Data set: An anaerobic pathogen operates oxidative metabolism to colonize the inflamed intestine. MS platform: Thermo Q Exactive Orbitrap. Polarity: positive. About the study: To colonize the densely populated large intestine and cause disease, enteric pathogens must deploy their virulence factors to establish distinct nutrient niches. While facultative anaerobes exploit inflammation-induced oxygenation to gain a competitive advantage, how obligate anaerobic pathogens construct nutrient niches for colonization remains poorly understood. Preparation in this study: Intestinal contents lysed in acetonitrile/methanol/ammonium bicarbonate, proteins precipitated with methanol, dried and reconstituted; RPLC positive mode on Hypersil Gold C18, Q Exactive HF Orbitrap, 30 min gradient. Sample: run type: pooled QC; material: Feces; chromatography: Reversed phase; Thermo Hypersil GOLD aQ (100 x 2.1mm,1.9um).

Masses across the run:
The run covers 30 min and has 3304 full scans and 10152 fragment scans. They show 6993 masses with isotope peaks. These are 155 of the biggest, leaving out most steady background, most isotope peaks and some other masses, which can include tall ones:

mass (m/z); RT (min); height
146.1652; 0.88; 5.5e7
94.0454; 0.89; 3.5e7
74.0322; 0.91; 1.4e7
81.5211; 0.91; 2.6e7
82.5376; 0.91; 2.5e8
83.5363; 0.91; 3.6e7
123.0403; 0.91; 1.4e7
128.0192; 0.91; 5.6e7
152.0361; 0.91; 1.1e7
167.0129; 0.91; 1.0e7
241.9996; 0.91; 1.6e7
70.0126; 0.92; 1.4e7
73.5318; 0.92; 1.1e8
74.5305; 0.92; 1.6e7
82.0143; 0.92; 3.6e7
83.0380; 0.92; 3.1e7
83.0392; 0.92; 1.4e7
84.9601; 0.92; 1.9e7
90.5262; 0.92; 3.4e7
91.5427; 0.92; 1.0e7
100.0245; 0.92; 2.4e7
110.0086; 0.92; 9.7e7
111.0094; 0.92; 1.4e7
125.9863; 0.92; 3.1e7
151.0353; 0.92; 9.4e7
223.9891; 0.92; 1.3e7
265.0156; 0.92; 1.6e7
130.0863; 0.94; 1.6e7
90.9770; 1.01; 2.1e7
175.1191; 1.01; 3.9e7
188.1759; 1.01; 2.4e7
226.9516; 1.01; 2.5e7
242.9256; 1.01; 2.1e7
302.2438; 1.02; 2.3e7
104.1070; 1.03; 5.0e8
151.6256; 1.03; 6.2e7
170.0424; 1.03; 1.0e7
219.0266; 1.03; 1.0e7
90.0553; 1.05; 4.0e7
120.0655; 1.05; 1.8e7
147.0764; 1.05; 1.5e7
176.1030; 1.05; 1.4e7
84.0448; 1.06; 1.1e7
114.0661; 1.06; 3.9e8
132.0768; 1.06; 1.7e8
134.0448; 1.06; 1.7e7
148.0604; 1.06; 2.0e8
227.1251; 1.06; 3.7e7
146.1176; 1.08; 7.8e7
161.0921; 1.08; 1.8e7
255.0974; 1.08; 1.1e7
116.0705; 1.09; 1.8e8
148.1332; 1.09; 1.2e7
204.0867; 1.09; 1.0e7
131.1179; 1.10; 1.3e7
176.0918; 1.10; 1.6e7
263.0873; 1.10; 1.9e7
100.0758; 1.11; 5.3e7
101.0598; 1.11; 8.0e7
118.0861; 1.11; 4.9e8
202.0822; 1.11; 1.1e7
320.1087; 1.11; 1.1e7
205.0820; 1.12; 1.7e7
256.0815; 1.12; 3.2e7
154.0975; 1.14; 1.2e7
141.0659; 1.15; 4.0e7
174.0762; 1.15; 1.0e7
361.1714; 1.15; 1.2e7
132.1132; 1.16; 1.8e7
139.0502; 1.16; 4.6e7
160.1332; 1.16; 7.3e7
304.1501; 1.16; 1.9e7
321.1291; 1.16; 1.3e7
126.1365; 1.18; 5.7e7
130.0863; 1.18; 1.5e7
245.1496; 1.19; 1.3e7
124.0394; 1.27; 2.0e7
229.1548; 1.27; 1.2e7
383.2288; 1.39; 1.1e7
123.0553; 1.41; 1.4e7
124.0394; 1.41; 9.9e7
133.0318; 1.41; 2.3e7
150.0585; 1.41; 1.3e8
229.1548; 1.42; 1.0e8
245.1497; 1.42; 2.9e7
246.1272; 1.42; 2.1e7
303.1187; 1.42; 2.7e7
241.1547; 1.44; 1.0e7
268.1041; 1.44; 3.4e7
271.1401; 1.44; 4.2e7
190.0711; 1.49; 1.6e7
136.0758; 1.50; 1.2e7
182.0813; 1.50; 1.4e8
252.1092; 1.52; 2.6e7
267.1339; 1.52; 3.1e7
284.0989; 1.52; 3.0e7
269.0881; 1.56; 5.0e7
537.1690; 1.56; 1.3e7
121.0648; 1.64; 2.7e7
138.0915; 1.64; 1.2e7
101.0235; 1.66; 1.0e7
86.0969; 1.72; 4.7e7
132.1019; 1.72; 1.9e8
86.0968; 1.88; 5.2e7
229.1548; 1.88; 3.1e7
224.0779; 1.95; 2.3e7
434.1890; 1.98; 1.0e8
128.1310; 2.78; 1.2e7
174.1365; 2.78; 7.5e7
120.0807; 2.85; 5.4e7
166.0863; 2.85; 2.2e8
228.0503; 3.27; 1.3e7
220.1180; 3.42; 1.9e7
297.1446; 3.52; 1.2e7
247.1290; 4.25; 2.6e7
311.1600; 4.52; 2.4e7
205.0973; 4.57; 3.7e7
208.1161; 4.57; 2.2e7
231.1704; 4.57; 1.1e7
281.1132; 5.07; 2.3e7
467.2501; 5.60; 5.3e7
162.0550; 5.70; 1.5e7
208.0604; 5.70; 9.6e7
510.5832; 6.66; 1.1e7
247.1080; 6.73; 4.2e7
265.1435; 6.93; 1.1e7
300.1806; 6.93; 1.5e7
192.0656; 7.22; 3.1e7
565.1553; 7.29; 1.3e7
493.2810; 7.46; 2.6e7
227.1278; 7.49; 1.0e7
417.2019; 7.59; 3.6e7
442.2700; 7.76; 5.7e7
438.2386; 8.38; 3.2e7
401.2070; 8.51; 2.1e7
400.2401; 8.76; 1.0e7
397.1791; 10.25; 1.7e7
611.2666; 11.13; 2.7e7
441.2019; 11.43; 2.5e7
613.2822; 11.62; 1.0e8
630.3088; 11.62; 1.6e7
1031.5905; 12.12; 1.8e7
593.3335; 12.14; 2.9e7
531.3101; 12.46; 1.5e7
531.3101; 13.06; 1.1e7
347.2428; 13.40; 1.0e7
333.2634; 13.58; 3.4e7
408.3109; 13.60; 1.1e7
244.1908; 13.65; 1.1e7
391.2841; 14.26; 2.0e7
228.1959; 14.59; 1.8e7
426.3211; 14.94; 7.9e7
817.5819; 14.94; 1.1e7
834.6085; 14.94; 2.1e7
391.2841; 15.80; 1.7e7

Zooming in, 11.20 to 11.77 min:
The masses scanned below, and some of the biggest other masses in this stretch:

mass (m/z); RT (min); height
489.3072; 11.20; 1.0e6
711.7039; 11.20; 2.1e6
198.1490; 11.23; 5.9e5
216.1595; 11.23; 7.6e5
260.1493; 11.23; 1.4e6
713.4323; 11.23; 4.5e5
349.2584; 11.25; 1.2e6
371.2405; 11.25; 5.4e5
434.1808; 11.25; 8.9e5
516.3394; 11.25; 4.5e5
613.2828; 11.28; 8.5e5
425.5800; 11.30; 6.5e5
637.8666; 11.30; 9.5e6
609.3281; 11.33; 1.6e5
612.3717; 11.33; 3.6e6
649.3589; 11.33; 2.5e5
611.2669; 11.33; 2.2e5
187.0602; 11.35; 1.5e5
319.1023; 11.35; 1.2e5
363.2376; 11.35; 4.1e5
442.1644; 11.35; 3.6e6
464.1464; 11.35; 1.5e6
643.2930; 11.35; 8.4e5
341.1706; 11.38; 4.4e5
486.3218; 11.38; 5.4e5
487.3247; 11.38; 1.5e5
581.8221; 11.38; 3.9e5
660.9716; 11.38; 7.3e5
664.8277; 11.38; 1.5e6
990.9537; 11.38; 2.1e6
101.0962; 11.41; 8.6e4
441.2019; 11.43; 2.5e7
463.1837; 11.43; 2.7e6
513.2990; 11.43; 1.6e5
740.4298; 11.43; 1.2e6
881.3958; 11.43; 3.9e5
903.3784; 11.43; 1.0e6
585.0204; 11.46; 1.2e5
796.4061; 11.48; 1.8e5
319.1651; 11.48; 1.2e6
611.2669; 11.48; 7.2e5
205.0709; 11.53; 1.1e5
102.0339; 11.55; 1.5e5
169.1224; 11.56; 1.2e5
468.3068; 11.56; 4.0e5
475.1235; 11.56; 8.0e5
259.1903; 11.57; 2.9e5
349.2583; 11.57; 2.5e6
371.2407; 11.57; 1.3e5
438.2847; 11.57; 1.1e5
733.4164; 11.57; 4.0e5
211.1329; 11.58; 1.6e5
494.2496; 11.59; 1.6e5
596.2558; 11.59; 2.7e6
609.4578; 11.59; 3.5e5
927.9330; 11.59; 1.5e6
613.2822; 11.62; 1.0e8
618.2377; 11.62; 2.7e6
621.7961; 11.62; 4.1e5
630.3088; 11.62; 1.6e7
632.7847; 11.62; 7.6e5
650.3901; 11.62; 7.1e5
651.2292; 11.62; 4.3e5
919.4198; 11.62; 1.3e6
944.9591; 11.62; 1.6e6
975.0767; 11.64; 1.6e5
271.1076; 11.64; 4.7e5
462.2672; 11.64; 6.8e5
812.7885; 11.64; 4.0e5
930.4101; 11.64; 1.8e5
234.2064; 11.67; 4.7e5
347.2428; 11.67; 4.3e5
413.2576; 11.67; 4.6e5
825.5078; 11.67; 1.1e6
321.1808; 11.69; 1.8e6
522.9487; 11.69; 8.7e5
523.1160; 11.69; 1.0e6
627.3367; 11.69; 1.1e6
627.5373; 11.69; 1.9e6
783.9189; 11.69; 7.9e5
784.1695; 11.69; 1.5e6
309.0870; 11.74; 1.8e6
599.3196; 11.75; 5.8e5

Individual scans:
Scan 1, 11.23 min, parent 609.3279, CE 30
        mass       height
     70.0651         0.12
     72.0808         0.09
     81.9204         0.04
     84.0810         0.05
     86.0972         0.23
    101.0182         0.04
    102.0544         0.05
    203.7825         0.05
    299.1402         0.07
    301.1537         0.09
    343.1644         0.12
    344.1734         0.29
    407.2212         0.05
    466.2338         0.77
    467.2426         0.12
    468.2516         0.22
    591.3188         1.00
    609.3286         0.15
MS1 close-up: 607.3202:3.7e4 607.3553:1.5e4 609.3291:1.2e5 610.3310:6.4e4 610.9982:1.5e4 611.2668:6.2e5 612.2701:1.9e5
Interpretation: Ion C33H45N4O7+, likely [M+H]+ of C33H44N4O7; structure open. Likely class: Tetrapyrroles and derivatives.
Annotated peaks:
- 609.3286 = C33H45N4O7+ precursor
- 591.3188 = C33H43N4O6+ loss of H2O
- 468.2516 = C28H36O6+•
- 467.2426 = C28H35O6+ loss of C5H10N4O
- 466.2338 = C26H32N3O5+ loss of C7H13NO2
- 407.2212 = C26H31O4+
- 344.1734 = C19H24N2O4+•
- 299.1402 = C17H19N2O3+
- 102.0544 = C4H8NO2+
- 86.0972 = C5H12N+
- 84.0810 = C5H10N+
- 72.0808 = C4H10N+
- 70.0651 = C4H8N+

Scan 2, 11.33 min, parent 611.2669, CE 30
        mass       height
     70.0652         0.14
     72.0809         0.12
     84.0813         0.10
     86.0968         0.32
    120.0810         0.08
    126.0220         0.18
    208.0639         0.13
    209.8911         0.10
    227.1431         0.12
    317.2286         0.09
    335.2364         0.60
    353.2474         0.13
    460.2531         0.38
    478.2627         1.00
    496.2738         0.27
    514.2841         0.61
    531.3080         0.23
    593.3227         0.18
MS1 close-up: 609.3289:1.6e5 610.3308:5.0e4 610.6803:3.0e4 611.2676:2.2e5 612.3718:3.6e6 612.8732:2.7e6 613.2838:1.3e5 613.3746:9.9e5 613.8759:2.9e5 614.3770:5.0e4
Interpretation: Ion C26H47N2O10S2+, likely [M+NH4]+ of C26H43NO10S2; structure open.
Ranked candidates for C26H43NO10S2 [M+NH4]+:
- CC(CCC(=O)NCCS(=O)(=O)O)C1CCC2C3C(=O)CC4CC(OS(=O)(=O)O)CCC4(C)C3CC(O)C12C (in silico): 0.11
- CC(CCC(=O)NCCS(=O)(=O)O)C1CCC2C3C(O)CC4CC(=O)CCC4(C)C3CC(OS(=O)(=O)O)C12C (in silico): 0.03
- not listed: 0.86
Annotated peaks:
- 514.2841 = C26H44NO7S+ loss of H3NO3S
- 460.2531 = C22H38NO9+ loss of C4H9NOS2
- 227.1431 = C16H19O+
- 208.0639 = C7H14NO4S+
- 126.0220 = C2H8NO3S+
- 120.0810 = C8H10N+
- 86.0968 = C5H12N+
- 84.0813 = C5H10N+
- 72.0809 = C4H10N+
- 70.0652 = C4H8N+

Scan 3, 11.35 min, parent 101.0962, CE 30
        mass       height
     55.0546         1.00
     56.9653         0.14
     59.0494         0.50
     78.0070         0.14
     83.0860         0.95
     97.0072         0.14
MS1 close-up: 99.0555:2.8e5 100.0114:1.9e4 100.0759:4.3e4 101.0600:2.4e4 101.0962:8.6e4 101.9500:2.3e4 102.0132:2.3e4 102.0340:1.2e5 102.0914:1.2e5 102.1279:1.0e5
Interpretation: Ion C6H13O+, likely [M+H]+ of C6H12O; structure open.
Ranked candidates for C6H12O [M+H]+:
- Ethyl isopropyl ketone, CCC(=O)C(C)C: 0.12
- Methyl isobutyl ketone, CC(=O)CC(C)C: 0.03
- not listed: 0.85
Annotated peaks:
- 83.0860 = C6H11+ loss of H2O
- 59.0494 = C3H7O+ loss of C3H6
- 55.0546 = C4H7+ loss of C2H6O

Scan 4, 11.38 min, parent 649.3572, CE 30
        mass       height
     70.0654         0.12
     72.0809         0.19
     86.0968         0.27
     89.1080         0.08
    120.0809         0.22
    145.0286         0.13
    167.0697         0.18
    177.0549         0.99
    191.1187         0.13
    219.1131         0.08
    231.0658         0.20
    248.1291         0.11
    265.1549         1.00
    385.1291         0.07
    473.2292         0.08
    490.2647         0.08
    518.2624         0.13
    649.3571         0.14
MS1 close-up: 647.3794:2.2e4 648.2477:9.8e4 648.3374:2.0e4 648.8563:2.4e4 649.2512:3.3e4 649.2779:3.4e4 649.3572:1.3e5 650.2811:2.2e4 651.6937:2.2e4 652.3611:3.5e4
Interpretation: Low-mass fragments fit 120.0809 C8H10N+, 86.0968 C5H12N+, 72.0809 C4H10N+, 70.0654 C4H8N+.

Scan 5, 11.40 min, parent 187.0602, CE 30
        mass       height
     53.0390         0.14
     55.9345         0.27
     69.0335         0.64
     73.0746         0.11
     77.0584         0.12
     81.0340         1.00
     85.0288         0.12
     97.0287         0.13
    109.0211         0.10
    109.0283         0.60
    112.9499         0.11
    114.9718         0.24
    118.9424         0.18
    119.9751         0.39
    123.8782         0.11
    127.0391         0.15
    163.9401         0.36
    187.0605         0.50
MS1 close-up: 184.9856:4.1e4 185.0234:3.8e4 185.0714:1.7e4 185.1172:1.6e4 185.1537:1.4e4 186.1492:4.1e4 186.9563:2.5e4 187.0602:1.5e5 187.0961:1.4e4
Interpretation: The ion is C8H11O5+. A better scan would help confirm this.
Ranked candidates for C8H10O5 [M+H]+:
- [(1R,5S,6S)-5,6-dihydroxy-4-oxocyclohex-2-en-1-yl] acetate, CC(=O)OC1C=CC(=O)C(O)C1O: 0.13
- (7-hydroxy-3-oxo-2-oxabicyclo[2.2.1]heptan-6-yl) acetate, CC(=O)OC1CC2C(=O)OC1C2O: 0.09
- (3-hydroxy-6-oxo-7-oxabicyclo[2.2.1]heptan-2-yl) acetate, CC(=O)OC1C2OC(CC2=O)C1O: 0.08
- not listed: 0.70
Annotated peaks:
- 187.0605 = C8H11O5+ precursor
- 127.0391 = C6H7O3+ loss of C2H4O2
- 109.0283 = C6H5O2+ loss of C2H6O3
- 97.0287 = C5H5O2+ loss of C3H6O3
- 85.0288 = C4H5O2+ loss of C4H6O3
- 81.0340 = C5H5O+ loss of C3H6O4
- 69.0335 = C4H5O+ loss of C4H6O4
- 53.0390 = C4H5+ loss of C4H6O5

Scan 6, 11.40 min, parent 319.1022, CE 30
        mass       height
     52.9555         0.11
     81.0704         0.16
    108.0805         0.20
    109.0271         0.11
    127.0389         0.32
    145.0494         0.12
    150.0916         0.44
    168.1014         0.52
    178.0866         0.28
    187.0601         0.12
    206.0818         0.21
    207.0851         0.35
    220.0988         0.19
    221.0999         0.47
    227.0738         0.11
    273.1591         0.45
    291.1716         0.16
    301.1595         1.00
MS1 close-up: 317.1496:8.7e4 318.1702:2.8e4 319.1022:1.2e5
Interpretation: Tentative composition C13H19O9+. Another ion of the same compound would help confirm this. Some main peaks are unassigned, so the spectrum may be mixed.

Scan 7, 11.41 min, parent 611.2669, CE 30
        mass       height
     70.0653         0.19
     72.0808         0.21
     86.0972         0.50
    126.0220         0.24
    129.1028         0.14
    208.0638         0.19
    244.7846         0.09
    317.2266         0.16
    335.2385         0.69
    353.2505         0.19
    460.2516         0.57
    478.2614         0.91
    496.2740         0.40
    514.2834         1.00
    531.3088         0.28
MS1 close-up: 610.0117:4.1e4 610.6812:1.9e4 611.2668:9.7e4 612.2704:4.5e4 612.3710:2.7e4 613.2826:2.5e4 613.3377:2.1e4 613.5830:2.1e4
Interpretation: Ion C26H47N2O10S2+, likely [M+NH4]+ of C26H43NO10S2; structure open.
Ranked candidates for C26H43NO10S2 [M+NH4]+:
- CC(CCC(=O)NCCS(=O)(=O)O)C1CCC2C3C(=O)CC4CC(OS(=O)(=O)O)CCC4(C)C3CC(O)C12C (in silico): 0.11
- CC(CCC(=O)NCCS(=O)(=O)O)C1CCC2C3C(O)CC4CC(=O)CCC4(C)C3CC(OS(=O)(=O)O)C12C (in silico): 0.03
- not listed: 0.86
Annotated peaks:
- 531.3088 = C26H47N2O7S+ loss of SO3
- 514.2834 = C26H44NO7S+ loss of H3NO3S
- 353.2505 = C21H37O2S+
- 208.0638 = C7H14NO4S+
- 129.1028 = C6H13N2O+
- 126.0220 = C2H8NO3S+
- 86.0972 = C5H12N+
- 72.0808 = C4H10N+
- 70.0653 = C4H8N+

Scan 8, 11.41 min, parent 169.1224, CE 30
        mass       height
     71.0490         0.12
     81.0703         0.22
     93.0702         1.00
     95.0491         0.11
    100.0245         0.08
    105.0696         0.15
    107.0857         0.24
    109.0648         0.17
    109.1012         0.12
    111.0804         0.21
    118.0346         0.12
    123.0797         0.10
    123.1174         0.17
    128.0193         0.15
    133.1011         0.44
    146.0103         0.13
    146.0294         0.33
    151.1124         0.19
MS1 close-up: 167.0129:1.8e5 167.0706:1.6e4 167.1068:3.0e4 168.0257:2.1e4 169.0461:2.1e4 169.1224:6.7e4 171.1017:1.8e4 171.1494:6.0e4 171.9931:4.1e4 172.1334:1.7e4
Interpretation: Ion C10H17O2+, likely [M+H]+ of C10H16O2; structure open.
Annotated peaks:
- 151.1124 = C10H15O+ loss of H2O
- 133.1011 = C10H13+ loss of 2 H2O
- 123.1174 = C9H15+ loss of CH2O2
- 123.0797 = C8H11O+ loss of C2H6O
- 111.0804 = C7H11O+ loss of C3H6O
- 109.1012 = C8H13+ loss of C2H4O2
- 109.0648 = C7H9O+ loss of C3H8O
- 107.0857 = C8H11+ loss of C2H6O2
- 105.0696 = C8H9+
- 95.0491 = C6H7O+ loss of C4H10O
- 93.0702 = C7H9+ loss of C3H8O2
- 81.0703 = C6H9+ loss of C4H8O2
- 71.0490 = C4H7O+ loss of C6H10O

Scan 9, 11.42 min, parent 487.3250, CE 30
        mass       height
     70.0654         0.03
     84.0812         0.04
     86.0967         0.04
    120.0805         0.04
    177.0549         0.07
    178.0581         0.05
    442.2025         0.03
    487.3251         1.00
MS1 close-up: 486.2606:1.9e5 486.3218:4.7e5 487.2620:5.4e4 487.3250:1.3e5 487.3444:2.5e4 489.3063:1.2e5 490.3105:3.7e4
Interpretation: Tentative composition C29H44NO5+. The selected precursor is its M+1 isotope peak.

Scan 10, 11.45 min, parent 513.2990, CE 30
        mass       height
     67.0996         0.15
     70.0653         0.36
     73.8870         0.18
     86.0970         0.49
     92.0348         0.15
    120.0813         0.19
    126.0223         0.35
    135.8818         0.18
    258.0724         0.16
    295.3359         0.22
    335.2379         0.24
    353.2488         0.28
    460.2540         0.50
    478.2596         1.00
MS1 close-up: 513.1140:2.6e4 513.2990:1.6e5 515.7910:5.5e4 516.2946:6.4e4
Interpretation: Tentative composition C26H45N2O6S+.

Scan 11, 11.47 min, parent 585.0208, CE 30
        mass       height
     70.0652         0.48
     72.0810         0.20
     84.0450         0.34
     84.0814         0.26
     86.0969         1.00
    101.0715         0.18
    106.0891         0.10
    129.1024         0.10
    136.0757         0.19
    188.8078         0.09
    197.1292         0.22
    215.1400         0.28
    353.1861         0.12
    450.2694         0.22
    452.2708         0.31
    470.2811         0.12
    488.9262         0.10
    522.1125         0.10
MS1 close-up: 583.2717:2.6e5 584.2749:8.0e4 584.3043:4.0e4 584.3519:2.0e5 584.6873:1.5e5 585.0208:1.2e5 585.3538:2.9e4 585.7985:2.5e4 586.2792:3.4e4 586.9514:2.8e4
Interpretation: Low-mass fragments fit 136.0757 C8H10NO+, 129.1024 C6H13N2O+, 101.0715 C4H9N2O+, 86.0969 C5H12N+, 72.0810 C4H10N+, 70.0652 C4H8N+. The spectrum may be mixed.

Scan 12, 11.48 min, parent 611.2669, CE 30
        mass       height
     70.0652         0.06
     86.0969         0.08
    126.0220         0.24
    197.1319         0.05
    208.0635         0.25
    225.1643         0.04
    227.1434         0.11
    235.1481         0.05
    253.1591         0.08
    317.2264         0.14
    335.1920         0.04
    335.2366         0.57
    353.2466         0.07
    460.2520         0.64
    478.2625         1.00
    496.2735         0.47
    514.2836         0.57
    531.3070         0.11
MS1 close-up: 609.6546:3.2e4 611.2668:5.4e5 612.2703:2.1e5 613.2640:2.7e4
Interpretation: Ion C26H47N2O10S2+, likely [M+NH4]+ of C26H43NO10S2; structure open.

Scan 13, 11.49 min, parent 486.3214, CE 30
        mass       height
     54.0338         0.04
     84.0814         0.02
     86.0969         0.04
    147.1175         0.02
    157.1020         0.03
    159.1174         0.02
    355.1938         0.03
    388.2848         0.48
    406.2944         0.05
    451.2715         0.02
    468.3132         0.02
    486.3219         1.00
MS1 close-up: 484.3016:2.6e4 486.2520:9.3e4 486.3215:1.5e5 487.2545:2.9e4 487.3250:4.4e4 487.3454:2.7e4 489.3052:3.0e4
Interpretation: Tentative composition C29H44NO5+.
Annotated peaks:
- 486.3219 = C29H44NO5+ precursor
- 406.2944 = C24H40NO4+ loss of C5H4O
- 388.2848 = C24H38NO3+ loss of C5H6O2
- 159.1174 = C12H15+
- 157.1020 = C12H13+
- 147.1175 = C11H15+
- 86.0969 = C5H12N+
- 84.0814 = C5H10N+
- 54.0338 = C3H4N+

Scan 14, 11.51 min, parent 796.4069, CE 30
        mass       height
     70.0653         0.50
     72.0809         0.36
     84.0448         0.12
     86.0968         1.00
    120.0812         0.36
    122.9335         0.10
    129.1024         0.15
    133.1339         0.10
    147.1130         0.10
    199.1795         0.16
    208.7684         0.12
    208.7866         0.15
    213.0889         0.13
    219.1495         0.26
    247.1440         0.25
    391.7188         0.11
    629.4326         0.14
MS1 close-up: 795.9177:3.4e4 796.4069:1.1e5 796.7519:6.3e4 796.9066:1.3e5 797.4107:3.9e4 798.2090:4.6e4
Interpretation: Low-mass fragments fit 147.1130 C6H15N2O2+, 133.1339 C6H17N2O+, 129.1024 C6H13N2O+, 120.0812 C8H10N+, 86.0968 C5H12N+, 84.0448 C4H6NO+, 72.0809 C4H10N+, 70.0653 C4H8N+. The spectrum may be mixed.

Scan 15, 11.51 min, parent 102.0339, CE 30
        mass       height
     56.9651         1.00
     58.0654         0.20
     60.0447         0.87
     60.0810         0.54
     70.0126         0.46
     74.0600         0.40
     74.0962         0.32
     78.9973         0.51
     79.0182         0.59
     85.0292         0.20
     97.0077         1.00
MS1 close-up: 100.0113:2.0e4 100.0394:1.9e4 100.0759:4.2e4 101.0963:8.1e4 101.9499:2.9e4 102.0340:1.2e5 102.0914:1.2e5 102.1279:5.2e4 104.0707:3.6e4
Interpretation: No annotation. The spectrum may be mixed.

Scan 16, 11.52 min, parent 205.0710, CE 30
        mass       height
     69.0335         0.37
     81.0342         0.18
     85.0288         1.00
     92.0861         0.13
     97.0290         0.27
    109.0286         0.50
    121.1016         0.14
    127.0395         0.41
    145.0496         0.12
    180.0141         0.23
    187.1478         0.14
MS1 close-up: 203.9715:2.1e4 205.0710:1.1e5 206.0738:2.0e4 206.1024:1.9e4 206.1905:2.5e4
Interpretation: The ion is C8H13O6+.
Annotated peaks:
- 145.0496 = C6H9O4+ loss of C2H4O2
- 127.0395 = C6H7O3+ loss of C2H6O3
- 109.0286 = C6H5O2+
- 97.0290 = C5H5O2+ loss of C3H8O4
- 85.0288 = C4H5O2+ loss of C4H8O4
- 81.0342 = C5H5O+ loss of C3H8O5
- 69.0335 = C4H5O+ loss of C4H8O5

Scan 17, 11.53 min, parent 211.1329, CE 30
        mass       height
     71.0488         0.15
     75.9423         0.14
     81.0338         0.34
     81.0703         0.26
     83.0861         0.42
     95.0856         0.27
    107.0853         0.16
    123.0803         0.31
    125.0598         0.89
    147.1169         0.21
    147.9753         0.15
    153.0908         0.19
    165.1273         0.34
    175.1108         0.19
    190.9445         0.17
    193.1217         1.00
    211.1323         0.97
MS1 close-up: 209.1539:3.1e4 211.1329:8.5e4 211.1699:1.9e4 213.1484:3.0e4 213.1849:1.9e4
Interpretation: Ion C12H19O3+, likely [M+H]+ of C12H18O3; structure open.
Ranked candidates for C12H18O3 [M+H]+:
- Pestatheranone A, CCCC(=O)CCCC1=C(C)C(=O)OC1: 0.09
- Hexamethylcyclohexane-1,3,5-trione, CC1(C)C(=O)C(C)(C)C(=O)C(C)(C)C1=O: 0.07
- CC(C)(O)C1CCC2=CC(=O)CCC2O1: 0.04
- sedanonic acid, CCCCC(=O)C1CCCC=C1C(=O)O: 0.04
- 3,3,5,5,6,6-hexamethylcyclohexane-1,2,4-trione, CC1(C)C(=O)C(=O)C(C)(C)C(C)(C)C1=O: 0.04
- not listed: 0.72
Annotated peaks:
- 211.1323 = C12H19O3+ precursor
- 193.1217 = C12H17O2+ loss of H2O
- 165.1273 = C11H17O+ loss of CH2O2
- 153.0908 = C9H13O2+ loss of C3H6O
- 147.1169 = C11H15+ loss of CH2O2 + H2O
- 125.0598 = C7H9O2+ loss of C5H10O
- 123.0803 = C8H11O+ loss of C4H8O2
- 107.0853 = C8H11+ loss of C4H8O3
- 95.0856 = C7H11+ loss of C5H8O3
- 83.0861 = C6H11+ loss of C6H8O3
- 81.0703 = C6H9+ loss of C6H10O3
- 81.0338 = C5H5O+ loss of C7H14O2
- 71.0488 = C4H7O+ loss of C8H12O2

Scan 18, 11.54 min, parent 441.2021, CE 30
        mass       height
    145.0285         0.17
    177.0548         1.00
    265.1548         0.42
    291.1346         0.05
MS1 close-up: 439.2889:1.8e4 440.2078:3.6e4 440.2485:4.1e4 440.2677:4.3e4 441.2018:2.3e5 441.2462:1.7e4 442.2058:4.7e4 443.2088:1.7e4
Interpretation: Tentative: Diferuloyl putrescine (C24H28N2O6, [M+H]+), COc1cc(C=CC(=O)NCCCCNC(=O)C=Cc2ccc(O)c(OC)c2)ccc1O, or a close isomer.
Annotated peaks:
- 291.1346 = C15H19N2O4+ loss of C9H10O2
- 265.1548 = C14H21N2O3+ loss of C10H8O3
- 177.0548 = C10H9O3+
- 145.0285 = C9H5O2+

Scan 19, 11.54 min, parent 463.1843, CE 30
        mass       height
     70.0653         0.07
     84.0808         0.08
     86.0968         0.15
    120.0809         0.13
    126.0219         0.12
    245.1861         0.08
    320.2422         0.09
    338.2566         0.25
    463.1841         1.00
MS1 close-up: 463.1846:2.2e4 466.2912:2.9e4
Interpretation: Appears at about the same time as scan 18, and together they fit one molecule, C24H28N2O6, as [M+H]+ there and [M+Na]+ here. The ion is then C24H28N2NaO6+.
Annotated peaks:
- 463.1841 = C24H28N2NaO6+ precursor
- 120.0809 = C8H10N+
- 86.0968 = C5H12N+
- 84.0808 = C5H10N+
- 70.0653 = C4H8N+

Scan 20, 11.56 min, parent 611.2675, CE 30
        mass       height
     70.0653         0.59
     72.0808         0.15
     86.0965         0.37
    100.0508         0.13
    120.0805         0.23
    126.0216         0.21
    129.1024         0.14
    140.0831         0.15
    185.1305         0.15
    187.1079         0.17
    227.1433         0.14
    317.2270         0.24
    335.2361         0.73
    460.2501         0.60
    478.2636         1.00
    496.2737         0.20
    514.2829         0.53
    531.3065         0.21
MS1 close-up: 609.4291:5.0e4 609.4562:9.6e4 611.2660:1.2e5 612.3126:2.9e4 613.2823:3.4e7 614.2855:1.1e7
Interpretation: Ion C26H47N2O10S2+, likely [M+NH4]+ of C26H43NO10S2; structure open.
Ranked candidates for C26H43NO10S2 [M+NH4]+:
- CC(CCC(=O)NCCS(=O)(=O)O)C1CCC2C3C(=O)CC4CC(OS(=O)(=O)O)CCC4(C)C3CC(O)C12C (in silico): 0.11
- CC(CCC(=O)NCCS(=O)(=O)O)C1CCC2C3C(O)CC4CC(=O)CCC4(C)C3CC(OS(=O)(=O)O)C12C (in silico): 0.03
- not listed: 0.86
Annotated peaks:
- 514.2829 = C26H44NO7S+ loss of H3NO3S
- 478.2636 = C22H40NO10+ loss of C4H7NS2
- 460.2501 = C23H40O7S+•
- 227.1433 = C16H19O+
- 187.1079 = C8H15N2O3+
- 129.1024 = C6H13N2O+
- 126.0216 = C2H8NO3S+
- 120.0805 = C8H10N+
- 86.0965 = C5H12N+
- 72.0808 = C4H10N+
- 70.0653 = C4H8N+

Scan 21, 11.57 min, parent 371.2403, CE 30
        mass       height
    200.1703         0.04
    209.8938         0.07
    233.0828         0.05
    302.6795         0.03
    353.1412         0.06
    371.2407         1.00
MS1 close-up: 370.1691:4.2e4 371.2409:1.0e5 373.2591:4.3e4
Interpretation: The ion is C18H36NaO6+. Another ion of the same compound would help confirm this.

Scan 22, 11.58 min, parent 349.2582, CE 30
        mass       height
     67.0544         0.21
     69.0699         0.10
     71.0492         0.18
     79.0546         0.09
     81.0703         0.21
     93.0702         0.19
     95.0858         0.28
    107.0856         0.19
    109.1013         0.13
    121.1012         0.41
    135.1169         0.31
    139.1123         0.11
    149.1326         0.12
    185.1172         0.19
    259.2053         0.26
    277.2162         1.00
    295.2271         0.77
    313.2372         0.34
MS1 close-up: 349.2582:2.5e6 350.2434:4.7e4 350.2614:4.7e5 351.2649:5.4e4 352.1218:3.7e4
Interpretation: Ion C18H37O6+, likely [M+H]+ of C18H36O6; structure open.
Annotated peaks:
- 313.2372 = C18H33O4+ loss of 2 H2O
- 295.2271 = C18H31O3+ loss of 3 H2O
- 277.2162 = C18H29O2+
- 259.2053 = C18H27O+
- 185.1172 = C10H17O3+
- 149.1326 = C11H17+
- 139.1123 = C9H15O+
- 135.1169 = C10H15+
- 121.1012 = C9H13+
- 109.1013 = C8H13+
- 107.0856 = C8H11+
- 95.0858 = C7H11+
- 93.0702 = C7H9+
- 81.0703 = C6H9+
- 79.0546 = C6H7+
- 71.0492 = C4H7O+
- 69.0699 = C5H9+
- 67.0544 = C5H7+

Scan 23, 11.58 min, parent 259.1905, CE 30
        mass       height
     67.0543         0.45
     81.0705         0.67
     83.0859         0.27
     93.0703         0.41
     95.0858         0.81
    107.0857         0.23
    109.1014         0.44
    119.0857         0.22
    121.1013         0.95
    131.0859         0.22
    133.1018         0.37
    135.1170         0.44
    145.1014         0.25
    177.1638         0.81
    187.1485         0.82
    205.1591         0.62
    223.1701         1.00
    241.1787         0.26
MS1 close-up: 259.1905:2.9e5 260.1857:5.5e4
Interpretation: Ion C14H27O4+, likely [M+H]+ of C14H26O4; structure open.
Annotated peaks:
- 223.1701 = C14H23O2+ loss of 2 H2O
- 205.1591 = C14H21O+ loss of 3 H2O
- 187.1485 = C14H19+
- 177.1638 = C13H21+
- 145.1014 = C11H13+
- 135.1170 = C10H15+
- 133.1018 = C10H13+
- 131.0859 = C10H11+
- 121.1013 = C9H13+
- 119.0857 = C9H11+
- 109.1014 = C8H13+ loss of C6H14O4
- 107.0857 = C8H11+
- 95.0858 = C7H11+ loss of C7H16O4
- 93.0703 = C7H9+
- 83.0859 = C6H11+ loss of C8H16O4
- 81.0705 = C6H9+ loss of C8H18O4
- 67.0543 = C5H7+ loss of C9H20O4

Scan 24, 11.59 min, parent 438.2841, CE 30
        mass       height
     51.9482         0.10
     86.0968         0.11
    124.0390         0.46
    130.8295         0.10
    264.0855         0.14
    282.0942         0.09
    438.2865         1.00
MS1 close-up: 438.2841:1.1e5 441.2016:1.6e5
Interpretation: Low-mass fragments fit 124.0390 C6H6NO2+, 86.0968 C5H12N+. Formula candidates: C24H40NO6+ 0.13.

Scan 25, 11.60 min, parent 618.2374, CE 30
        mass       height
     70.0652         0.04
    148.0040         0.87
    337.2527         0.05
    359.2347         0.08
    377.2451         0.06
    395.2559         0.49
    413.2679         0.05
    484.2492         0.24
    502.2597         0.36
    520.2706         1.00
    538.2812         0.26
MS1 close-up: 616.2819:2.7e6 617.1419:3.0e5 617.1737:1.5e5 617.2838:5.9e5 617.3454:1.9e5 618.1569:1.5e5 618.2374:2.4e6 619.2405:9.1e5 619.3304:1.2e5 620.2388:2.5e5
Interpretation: Tentatively 3-Sulfocholyltaurine, CC(CCC(=O)NCCS(=O)(=O)O)C1CCC2C3C(O)CC4CC(OS(=O)(=O)O)CCC4(C)C3CC(O)C12C or a related isomer (C26H45NO10S2, [M+Na]+).
Ranked candidates for C26H45NO10S2 [M+Na]+:
- 3-Sulfocholyltaurine, CC(CCC(=O)NCCS(=O)(=O)O)C1CCC2C3C(O)CC4CC(OS(=O)(=O)O)CCC4(C)C3CC(O)C12C: 0.14
- CC(CCC(=O)NCCS(=O)(=O)O)C1CCC2C3C(OS(=O)(=O)O)CC4CC(O)CCC4(C)C3CC(O)C12C: 0.09
- CC(CCC(=O)NCCS(=O)(=O)O)C1CCC2C3C(OS(=O)(=O)O)C(O)C4CC(O)CCC4(C)C3CCC12C: 0.07
- not listed: 0.70
Annotated peaks:
- 538.2812 = C26H45NNaO7S+ loss of SO3
- 520.2706 = C26H43NNaO6S+ loss of H2O4S
- 502.2597 = C25H42O8S+•
- 484.2492 = C25H40O7S+•
- 413.2679 = C24H38NaO4+
- 70.0652 = C4H8N+

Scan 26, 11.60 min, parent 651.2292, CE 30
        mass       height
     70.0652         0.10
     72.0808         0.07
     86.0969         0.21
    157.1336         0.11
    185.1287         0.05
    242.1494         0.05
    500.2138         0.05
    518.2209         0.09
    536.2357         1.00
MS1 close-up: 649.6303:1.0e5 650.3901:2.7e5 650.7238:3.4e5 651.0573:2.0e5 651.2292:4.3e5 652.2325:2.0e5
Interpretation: Low-mass fragments fit 157.1336 C8H17N2O+, 86.0969 C5H12N+, 72.0808 C4H10N+, 70.0652 C4H8N+. The spectrum may be mixed.

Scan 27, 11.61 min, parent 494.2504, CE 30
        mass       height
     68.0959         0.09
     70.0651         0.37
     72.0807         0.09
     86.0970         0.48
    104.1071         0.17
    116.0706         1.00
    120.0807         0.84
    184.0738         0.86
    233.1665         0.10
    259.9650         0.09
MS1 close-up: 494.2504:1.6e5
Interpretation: Low-mass fragments fit 120.0807 C8H10N+, 116.0706 C5H10NO2+, 104.1071 C5H14NO+, 72.0807 C4H10N+, 70.0651 C4H8N+. Formula candidates: C22H41NO9P+ 0.13.

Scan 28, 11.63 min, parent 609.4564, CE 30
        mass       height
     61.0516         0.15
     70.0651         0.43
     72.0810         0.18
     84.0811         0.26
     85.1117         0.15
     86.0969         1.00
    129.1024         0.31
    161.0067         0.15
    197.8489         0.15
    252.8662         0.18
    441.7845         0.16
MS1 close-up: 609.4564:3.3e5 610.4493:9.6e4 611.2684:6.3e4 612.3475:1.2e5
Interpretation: Low-mass fragments fit 129.1024 C6H13N2O+, 86.0969 C5H12N+, 84.0811 C5H10N+, 72.0810 C4H10N+, 70.0651 C4H8N+.

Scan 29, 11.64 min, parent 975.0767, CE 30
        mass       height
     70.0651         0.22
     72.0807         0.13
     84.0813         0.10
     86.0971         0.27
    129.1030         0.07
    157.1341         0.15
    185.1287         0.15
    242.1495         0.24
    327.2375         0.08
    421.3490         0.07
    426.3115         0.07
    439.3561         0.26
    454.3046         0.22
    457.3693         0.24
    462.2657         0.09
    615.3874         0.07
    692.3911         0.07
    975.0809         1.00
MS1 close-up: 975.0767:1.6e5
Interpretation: Low-mass fragments fit 157.1341 C8H17N2O+, 84.0813 C5H10N+, 72.0807 C4H10N+, 70.0651 C4H8N+.

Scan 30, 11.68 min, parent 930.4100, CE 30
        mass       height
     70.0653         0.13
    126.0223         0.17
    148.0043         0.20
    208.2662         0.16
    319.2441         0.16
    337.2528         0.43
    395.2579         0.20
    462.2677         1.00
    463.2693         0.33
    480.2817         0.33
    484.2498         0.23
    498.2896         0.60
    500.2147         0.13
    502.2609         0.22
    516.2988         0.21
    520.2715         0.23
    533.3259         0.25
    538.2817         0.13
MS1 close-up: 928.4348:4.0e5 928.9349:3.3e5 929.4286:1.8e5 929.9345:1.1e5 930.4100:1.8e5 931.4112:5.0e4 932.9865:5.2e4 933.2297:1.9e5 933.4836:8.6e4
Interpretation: Low-mass fragments fit 70.0653 C4H8N+.

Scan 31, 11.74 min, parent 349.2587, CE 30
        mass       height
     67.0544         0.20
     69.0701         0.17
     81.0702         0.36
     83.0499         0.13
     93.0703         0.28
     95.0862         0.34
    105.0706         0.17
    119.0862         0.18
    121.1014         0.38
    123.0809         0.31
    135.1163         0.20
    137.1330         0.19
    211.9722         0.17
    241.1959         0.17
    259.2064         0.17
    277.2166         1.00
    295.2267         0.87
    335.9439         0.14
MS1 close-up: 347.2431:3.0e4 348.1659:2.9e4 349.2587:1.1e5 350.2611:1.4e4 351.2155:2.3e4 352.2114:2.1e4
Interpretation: Ion C18H37O6+, likely [M+H]+ of C18H36O6; structure open.
Ranked candidates for C18H36O6 [M+H]+:
- 9,10,12,13-Tetrahydroxyoctadecanoic acid, CCCCCC(O)C(O)CC(O)C(O)CCCCCCCC(=O)O: 0.14
- Tetrasclerol E, CCCC(O)C(O)CCC(O)C(O)CCCCCCCCC(=O)O: 0.05
- not listed: 0.81
Annotated peaks:
- 295.2267 = C18H31O3+ loss of 3 H2O
- 277.2166 = C18H29O2+
- 259.2064 = C18H27O+
- 137.1330 = C10H17+
- 135.1163 = C10H15+
- 123.0809 = C8H11O+
- 121.1014 = C9H13+
- 119.0862 = C9H11+
- 105.0706 = C8H9+
- 95.0862 = C7H11+
- 93.0703 = C7H9+
- 83.0499 = C5H7O+
- 81.0702 = C6H9+
- 69.0701 = C5H9+
- 67.0544 = C5H7+

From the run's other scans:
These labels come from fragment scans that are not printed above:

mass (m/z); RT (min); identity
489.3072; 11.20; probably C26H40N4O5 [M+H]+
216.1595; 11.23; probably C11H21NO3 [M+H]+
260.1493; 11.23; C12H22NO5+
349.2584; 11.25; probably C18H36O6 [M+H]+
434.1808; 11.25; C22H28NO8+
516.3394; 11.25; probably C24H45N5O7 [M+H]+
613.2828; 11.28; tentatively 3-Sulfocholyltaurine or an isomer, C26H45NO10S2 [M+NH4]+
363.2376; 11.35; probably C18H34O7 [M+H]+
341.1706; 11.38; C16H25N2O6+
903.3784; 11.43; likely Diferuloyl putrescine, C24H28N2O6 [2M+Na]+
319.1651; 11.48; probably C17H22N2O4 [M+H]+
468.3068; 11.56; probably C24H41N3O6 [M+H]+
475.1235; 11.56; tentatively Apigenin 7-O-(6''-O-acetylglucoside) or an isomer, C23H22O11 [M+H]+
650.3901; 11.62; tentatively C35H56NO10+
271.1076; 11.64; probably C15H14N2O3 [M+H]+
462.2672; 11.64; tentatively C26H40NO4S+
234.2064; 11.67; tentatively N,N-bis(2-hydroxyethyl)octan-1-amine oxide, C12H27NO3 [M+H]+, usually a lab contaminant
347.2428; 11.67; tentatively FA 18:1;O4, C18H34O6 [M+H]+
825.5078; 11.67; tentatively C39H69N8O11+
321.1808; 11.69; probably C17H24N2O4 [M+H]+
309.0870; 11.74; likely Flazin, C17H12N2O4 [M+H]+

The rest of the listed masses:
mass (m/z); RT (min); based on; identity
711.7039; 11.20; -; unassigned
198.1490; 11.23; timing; probably [M+H-H2O]+ of the molecule that gives 216.1595 (C11H21NO3)
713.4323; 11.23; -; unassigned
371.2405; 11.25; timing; probably [M+Na]+ of the molecule that gives 349.2584 (C18H36O6)
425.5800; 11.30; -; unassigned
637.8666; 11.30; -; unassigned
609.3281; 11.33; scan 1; probably C33H44N4O7 [M+H]+
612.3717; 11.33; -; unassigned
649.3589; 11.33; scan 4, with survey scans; probably an isotope peak of 648.8574
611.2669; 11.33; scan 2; probably C26H43NO10S2 [M+NH4]+
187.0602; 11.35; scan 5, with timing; C8H11O5+, probably an in-source fragment of the molecule that gives 319.1023 (tentatively C13H19O9+)
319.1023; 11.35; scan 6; tentatively C13H19O9+ (the spectrum may be mixed)
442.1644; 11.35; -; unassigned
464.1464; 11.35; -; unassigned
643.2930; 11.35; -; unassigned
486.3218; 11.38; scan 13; tentatively C29H44NO5+
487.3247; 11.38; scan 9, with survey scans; probably an isotope peak of 486.3218
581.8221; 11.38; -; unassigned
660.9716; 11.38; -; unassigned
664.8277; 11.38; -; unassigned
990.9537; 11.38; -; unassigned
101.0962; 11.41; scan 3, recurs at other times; probably C6H12O [M+H]+ (perhaps background, or a peak's tail)
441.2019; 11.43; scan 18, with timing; probably [M+H]+ of the molecule that gives 903.3784 (likely Diferuloyl putrescine)
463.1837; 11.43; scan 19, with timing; probably [M+Na]+ of the molecule that gives 903.3784 (likely Diferuloyl putrescine)
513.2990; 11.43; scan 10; tentatively C26H45N2O6S+
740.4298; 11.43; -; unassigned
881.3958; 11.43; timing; probably [2M+H]+ of the molecule that gives 903.3784 (likely Diferuloyl putrescine)
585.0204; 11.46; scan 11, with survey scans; probably an isotope peak of 584.3518
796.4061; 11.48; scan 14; unassigned
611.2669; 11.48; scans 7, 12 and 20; probably C26H43NO10S2 [M+NH4]+
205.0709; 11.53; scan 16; C8H13O6+
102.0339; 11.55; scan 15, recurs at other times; unassigned (perhaps background, or a peak's tail)
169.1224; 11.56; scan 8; probably C10H16O2 [M+H]+
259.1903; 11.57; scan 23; probably C14H26O4 [M+H]+
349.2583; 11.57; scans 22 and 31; probably C18H36O6 [M+H]+
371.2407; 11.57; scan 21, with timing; probably [M+Na]+ of the molecule that gives 349.2583 (C18H36O6)
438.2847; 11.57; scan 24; unassigned
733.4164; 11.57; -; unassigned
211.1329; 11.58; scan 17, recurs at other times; probably C12H18O3 [M+H]+ (perhaps background, or a peak's tail)
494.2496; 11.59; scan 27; unassigned
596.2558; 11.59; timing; probably [M+H]+ of the molecule that gives 618.2377 (tentatively 3-Sulfocholyltaurine or an isomer)
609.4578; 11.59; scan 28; unassigned
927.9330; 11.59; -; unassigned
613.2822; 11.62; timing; probably [M+NH4]+ of the molecule that gives 618.2377 (tentatively 3-Sulfocholyltaurine or an isomer)
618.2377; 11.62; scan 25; tentatively 3-Sulfocholyltaurine or an isomer, C26H45NO10S2 [M+Na]+
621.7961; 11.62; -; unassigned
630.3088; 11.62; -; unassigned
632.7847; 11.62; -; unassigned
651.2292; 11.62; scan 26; unassigned
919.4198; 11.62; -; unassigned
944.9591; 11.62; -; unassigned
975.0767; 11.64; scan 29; unassigned
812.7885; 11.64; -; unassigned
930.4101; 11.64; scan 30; unassigned
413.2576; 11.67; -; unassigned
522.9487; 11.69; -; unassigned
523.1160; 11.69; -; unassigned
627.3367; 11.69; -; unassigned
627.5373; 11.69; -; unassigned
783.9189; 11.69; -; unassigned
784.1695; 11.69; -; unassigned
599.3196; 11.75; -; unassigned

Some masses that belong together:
- At 11.23 min, 2 masses probably come from one molecule, C11H21NO3: 216.1595 [M+H]+ and 198.1490 [M+H-H2O]+.
- At 11.25 min, 2 masses probably come from one molecule, C18H36O6: 349.2584 [M+H]+ and 371.2405 [M+Na]+.
- At 11.43 min, 4 masses probably come from one molecule, likely Diferuloyl putrescine (C24H28N2O6): 903.3784 [2M+Na]+, 441.2019 [M+H]+, 463.1837 [M+Na]+ and 881.3958 [2M+H]+.
- At 11.57 min, 2 masses probably come from one molecule, C18H36O6: 349.2583 [M+H]+ and 371.2407 [M+Na]+.
- At 11.62 min, 3 masses probably come from one molecule, tentatively 3-Sulfocholyltaurine or an isomer (C26H45NO10S2): 618.2377 [M+Na]+, 596.2558 [M+H]+ and 613.2822 [M+NH4]+.